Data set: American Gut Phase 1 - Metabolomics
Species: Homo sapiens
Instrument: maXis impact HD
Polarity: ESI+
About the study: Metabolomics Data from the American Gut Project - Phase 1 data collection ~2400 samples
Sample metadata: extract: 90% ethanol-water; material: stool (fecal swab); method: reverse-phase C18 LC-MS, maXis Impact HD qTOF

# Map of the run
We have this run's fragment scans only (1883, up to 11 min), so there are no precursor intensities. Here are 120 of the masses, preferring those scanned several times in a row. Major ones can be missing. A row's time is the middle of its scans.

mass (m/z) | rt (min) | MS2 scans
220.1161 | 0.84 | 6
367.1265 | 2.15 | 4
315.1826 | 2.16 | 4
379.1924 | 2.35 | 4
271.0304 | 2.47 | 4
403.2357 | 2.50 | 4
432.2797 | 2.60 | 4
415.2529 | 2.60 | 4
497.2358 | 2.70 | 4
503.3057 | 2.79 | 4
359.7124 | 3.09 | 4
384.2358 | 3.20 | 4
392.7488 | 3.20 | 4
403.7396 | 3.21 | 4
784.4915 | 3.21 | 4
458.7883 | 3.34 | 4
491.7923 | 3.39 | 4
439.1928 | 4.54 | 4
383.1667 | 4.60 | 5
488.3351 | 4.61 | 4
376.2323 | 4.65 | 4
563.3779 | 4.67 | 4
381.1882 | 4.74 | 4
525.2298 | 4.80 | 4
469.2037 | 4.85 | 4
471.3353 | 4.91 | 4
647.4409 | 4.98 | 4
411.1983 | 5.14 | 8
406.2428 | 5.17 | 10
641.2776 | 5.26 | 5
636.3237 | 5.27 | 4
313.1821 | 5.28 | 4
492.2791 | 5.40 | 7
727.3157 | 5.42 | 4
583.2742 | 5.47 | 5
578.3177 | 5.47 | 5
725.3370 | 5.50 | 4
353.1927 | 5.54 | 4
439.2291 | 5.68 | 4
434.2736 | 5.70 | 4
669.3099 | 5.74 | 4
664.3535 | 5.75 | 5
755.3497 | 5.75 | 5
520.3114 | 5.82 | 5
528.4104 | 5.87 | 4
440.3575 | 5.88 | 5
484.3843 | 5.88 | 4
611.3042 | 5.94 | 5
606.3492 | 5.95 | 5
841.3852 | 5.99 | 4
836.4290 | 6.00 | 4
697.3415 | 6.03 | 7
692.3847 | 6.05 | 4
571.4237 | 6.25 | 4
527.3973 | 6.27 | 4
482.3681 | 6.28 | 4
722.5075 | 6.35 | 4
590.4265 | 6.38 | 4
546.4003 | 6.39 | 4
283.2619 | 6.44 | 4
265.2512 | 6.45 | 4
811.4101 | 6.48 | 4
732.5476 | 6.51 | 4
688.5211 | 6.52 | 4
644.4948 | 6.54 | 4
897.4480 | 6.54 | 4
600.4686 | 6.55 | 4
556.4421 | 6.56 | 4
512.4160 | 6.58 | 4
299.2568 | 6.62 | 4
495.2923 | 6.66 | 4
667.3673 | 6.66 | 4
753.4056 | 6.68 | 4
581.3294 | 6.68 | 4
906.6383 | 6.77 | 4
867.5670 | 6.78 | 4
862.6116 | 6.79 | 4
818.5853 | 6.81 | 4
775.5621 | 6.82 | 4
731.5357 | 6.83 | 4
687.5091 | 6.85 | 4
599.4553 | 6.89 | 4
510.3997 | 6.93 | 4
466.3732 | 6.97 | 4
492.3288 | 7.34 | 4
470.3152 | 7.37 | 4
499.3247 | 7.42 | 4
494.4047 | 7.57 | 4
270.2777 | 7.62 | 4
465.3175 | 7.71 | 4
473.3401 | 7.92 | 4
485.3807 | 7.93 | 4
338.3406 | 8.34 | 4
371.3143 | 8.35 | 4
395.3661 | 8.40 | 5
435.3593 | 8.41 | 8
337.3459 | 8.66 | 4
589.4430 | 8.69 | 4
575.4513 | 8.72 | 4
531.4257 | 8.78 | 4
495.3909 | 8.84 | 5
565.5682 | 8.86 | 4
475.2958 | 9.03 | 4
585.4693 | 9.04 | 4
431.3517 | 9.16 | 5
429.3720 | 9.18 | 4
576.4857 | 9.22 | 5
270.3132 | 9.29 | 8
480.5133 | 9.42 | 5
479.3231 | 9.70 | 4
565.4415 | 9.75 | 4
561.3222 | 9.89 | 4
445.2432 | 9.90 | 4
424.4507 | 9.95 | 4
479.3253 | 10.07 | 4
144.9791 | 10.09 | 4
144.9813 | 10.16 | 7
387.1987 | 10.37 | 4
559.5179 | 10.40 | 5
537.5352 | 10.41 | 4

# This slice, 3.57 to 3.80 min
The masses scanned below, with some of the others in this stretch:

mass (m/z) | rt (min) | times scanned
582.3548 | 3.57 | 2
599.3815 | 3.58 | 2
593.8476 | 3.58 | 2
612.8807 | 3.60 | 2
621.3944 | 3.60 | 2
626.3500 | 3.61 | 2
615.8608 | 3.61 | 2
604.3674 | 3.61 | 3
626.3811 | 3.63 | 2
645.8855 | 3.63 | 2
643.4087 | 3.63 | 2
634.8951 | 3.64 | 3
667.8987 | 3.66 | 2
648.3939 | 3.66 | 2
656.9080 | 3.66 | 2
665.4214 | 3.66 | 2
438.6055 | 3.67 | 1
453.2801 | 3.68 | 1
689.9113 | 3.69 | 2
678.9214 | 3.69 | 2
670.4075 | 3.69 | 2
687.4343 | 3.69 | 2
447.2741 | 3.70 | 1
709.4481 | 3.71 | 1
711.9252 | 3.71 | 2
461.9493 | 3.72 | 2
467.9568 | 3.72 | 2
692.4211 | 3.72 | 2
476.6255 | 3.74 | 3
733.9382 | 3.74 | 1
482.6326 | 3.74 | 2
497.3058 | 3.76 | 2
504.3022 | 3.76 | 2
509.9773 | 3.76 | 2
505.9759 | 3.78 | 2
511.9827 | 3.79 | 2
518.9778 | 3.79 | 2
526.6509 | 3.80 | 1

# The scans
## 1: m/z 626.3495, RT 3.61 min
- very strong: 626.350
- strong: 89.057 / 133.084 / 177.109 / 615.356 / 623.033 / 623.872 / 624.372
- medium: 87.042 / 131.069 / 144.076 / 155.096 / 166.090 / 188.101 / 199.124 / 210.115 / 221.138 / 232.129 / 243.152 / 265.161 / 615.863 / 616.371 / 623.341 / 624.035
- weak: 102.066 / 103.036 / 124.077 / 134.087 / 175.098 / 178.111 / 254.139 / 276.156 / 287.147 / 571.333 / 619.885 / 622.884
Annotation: Ion formula probably C30H53NNaO11+. This ion alone may not settle the call. Some main peaks are unassigned, so the spectrum may be mixed.

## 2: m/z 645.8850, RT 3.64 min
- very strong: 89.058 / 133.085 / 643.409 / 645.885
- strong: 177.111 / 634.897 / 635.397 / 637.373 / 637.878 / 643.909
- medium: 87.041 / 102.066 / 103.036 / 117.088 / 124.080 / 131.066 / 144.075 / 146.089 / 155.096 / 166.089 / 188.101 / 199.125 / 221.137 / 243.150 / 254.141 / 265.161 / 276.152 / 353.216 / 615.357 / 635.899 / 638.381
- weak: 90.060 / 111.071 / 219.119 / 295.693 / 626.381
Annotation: Fragments with one fitting formula: 144.075 C5H10N3O2+, 102.066 C3H8N3O+.

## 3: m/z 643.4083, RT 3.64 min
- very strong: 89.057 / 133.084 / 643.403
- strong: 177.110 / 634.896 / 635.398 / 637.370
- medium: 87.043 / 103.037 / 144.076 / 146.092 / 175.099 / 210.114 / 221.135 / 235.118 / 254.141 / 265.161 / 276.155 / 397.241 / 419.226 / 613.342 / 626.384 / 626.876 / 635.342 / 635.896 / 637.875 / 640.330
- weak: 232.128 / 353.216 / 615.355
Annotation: Ion formula probably C34H59O11+. A better scan would help confirm this. Some main peaks are unassigned, so the spectrum may be mixed.

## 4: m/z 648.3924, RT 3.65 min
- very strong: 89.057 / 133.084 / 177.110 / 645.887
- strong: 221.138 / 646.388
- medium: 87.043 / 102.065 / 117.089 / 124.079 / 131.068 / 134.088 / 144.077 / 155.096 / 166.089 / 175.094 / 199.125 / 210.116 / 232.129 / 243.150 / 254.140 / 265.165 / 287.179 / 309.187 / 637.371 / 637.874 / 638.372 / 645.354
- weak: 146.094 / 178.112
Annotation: Ion formula probably C32H58NO12+. A better scan would help confirm this. Some main peaks are unassigned, so the spectrum may be mixed.

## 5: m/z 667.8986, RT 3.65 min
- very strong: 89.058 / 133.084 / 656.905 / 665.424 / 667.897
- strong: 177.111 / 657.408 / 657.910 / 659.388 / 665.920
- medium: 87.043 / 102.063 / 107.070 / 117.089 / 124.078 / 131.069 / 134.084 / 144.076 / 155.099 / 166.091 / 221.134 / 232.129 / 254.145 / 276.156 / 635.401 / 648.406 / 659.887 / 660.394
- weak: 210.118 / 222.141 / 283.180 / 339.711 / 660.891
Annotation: Fragments with one fitting formula: 144.076 C5H10N3O2+, 107.070 C4H11O3+, 87.043 C4H7O2+.

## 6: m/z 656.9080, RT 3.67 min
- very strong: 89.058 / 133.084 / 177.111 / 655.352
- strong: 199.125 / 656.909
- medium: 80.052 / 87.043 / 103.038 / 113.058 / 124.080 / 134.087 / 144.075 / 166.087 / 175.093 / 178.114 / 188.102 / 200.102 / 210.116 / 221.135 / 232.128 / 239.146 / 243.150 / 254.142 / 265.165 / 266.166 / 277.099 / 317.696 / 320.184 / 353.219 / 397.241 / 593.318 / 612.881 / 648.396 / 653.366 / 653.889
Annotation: Fragments with one fitting formula: 103.038 C4H7O3+, 87.043 C4H7O2+.

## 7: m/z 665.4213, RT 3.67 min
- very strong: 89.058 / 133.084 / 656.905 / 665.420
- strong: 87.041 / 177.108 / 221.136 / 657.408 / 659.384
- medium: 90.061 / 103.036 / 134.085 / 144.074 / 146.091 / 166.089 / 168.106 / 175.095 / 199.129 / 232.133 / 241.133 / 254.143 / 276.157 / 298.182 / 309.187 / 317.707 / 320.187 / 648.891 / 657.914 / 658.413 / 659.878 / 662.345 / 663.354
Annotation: Ion formula probably C32H66KO11+. A better scan would help confirm this. Some main peaks are unassigned, so the spectrum may be mixed.

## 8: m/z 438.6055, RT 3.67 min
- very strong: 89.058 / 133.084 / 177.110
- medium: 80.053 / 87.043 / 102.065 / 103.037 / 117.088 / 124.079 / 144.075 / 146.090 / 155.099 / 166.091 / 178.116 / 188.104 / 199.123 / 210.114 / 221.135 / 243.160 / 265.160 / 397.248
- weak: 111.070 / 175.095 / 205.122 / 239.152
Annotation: Fragments with one fitting formula: 102.065 C3H8N3O+, 87.043 C4H7O2+.

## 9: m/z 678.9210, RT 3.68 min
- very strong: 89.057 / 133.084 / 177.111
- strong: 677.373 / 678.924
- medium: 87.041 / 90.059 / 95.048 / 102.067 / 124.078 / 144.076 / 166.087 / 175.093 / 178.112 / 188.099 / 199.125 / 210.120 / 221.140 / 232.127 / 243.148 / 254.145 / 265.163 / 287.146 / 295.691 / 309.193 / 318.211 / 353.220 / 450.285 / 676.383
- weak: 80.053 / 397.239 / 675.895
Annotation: Fragments with one fitting formula: 166.087 C9H12NO2+, 144.076 C5H10N3O2+.

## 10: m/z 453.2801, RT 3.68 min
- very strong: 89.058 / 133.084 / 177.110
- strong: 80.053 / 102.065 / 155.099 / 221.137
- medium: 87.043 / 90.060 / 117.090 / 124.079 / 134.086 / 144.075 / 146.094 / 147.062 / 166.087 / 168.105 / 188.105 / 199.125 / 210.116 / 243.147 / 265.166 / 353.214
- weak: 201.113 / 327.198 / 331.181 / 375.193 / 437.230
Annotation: Fragments with one fitting formula: 166.087 C9H12NO2+, 102.065 C3H8N3O+.

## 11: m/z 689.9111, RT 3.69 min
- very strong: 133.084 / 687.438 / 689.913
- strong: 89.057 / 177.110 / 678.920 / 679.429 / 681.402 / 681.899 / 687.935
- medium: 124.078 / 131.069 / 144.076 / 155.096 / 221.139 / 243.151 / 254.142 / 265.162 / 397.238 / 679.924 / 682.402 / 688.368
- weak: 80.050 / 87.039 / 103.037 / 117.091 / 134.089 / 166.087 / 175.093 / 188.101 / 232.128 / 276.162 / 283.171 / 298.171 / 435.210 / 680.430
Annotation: Fragments with one fitting formula: 144.076 C5H10N3O2+, 117.091 C6H13O2+, 80.050 C5H6N+.

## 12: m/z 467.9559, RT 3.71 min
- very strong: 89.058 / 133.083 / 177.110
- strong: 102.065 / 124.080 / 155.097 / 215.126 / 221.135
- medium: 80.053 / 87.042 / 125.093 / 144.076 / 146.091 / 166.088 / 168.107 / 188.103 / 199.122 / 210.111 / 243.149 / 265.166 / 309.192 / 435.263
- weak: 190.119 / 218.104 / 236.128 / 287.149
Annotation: Fragments with one fitting formula: 144.076 C5H10N3O2+, 102.065 C3H8N3O+.

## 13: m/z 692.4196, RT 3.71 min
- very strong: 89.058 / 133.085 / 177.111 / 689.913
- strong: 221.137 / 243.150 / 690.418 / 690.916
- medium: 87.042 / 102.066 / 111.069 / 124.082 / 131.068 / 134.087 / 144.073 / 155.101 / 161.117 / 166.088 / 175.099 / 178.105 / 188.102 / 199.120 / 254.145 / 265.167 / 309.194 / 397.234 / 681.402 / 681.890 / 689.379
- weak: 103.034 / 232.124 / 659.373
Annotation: Ion formula probably C34H62NO13+. A better scan would help confirm this.

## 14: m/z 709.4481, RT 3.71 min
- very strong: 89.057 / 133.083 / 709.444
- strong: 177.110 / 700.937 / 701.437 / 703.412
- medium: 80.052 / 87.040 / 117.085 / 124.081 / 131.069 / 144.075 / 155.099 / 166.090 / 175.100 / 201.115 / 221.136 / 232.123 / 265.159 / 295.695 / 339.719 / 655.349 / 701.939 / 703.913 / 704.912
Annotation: Ion formula probably C34H65N2O13+. This ion alone may not settle the call.

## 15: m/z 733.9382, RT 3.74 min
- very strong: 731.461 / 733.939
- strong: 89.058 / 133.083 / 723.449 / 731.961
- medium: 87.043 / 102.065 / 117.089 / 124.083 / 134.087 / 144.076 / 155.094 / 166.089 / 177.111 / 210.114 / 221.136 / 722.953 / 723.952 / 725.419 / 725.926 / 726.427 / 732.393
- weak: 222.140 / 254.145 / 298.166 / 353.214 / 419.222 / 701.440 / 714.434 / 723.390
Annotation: Fragments with one fitting formula: 144.076 C5H10N3O2+, 87.043 C4H7O2+.

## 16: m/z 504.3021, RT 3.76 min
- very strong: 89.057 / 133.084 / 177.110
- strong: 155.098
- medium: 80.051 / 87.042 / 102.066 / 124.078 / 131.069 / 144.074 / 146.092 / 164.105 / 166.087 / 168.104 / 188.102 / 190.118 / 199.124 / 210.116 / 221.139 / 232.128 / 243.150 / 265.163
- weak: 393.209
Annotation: Ion formula probably C21H46NO12+. A better scan would help confirm this. Some main peaks are unassigned, so the spectrum may be mixed.

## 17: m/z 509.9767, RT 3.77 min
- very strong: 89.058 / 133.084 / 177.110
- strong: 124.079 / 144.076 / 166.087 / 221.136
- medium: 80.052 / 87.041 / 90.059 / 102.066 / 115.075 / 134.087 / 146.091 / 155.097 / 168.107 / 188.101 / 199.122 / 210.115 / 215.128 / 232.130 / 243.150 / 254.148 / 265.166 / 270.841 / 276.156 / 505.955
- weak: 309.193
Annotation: Fragments with one fitting formula: 144.076 C5H10N3O2+, 115.075 C6H11O2+, 102.066 C3H8N3O+.

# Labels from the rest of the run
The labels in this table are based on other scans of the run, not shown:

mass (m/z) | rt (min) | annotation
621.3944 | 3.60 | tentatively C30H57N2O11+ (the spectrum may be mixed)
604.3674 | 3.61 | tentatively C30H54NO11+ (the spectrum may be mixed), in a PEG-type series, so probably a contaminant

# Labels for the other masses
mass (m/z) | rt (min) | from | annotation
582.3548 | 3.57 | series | likely a PEG-type polymer or detergent, one of a series with steps of C2H4O
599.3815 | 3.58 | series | likely a PEG-type polymer or detergent, one of a series with steps of C2H4O
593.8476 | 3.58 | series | likely a PEG-type polymer or detergent, one of a series with steps of C2H4O
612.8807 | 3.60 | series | likely a PEG-type polymer or detergent, one of a series with steps of C2H4O
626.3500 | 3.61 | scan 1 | tentatively C30H53NNaO11+ (the spectrum may be mixed)
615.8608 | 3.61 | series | likely a PEG-type polymer or detergent, one of a series with steps of C2H4O
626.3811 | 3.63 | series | likely a PEG-type polymer or detergent, one of a series with steps of C2H4O
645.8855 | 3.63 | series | likely a PEG-type polymer or detergent, one of a series with steps of C2H4O
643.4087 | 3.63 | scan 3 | tentatively C34H59O11+ (the spectrum may be mixed), in a PEG-type series, so probably a contaminant
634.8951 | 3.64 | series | likely a PEG-type polymer or detergent, one of a series with steps of C2H4O
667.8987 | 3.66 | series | likely a PEG-type polymer or detergent, one of a series with steps of C2H4O
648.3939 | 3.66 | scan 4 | tentatively C32H58NO12+ (the spectrum may be mixed), in a PEG-type series, so probably a contaminant
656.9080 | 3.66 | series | likely a PEG-type polymer or detergent, one of a series with steps of C2H4O
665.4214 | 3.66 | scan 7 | tentatively C32H66KO11+ (the spectrum may be mixed), in a PEG-type series, so probably a contaminant
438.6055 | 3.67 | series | likely a PEG-type polymer or detergent, one of a series with steps of C2H4O
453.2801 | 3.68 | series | likely a PEG-type polymer or detergent, one of a series with steps of C2H4O
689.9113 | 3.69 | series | likely a PEG-type polymer or detergent, one of a series with steps of C2H4O
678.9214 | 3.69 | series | likely a PEG-type polymer or detergent, one of a series with steps of C2H4O
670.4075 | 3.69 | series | likely a PEG-type polymer or detergent, one of a series with steps of C2H4O
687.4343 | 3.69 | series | likely a PEG-type polymer or detergent, one of a series with steps of C2H4O
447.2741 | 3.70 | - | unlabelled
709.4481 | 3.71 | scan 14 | tentatively C34H65N2O13+
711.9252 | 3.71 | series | likely a PEG-type polymer or detergent, one of a series with steps of C2H4O
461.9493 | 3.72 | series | likely a PEG-type polymer or detergent, one of a series with steps of C2H4O
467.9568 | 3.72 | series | likely a PEG-type polymer or detergent, one of a series with steps of C2H4O
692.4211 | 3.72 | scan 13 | tentatively C34H62NO13+, in a PEG-type series, so probably a contaminant
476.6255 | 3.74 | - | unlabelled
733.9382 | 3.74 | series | likely a PEG-type polymer or detergent, one of a series with steps of C2H4O
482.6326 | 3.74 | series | likely a PEG-type polymer or detergent, one of a series with steps of C2H4O
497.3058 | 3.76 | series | likely a PEG-type polymer or detergent, one of a series with steps of C2H4O
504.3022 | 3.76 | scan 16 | tentatively C21H46NO12+ (the spectrum may be mixed), in a PEG-type series, so probably a contaminant
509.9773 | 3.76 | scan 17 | unlabelled
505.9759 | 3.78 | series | likely a PEG-type polymer or detergent, one of a series with steps of C2H4O
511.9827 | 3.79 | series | likely a PEG-type polymer or detergent, one of a series with steps of C2H4O
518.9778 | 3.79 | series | likely a PEG-type polymer or detergent, one of a series with steps of C2H4O
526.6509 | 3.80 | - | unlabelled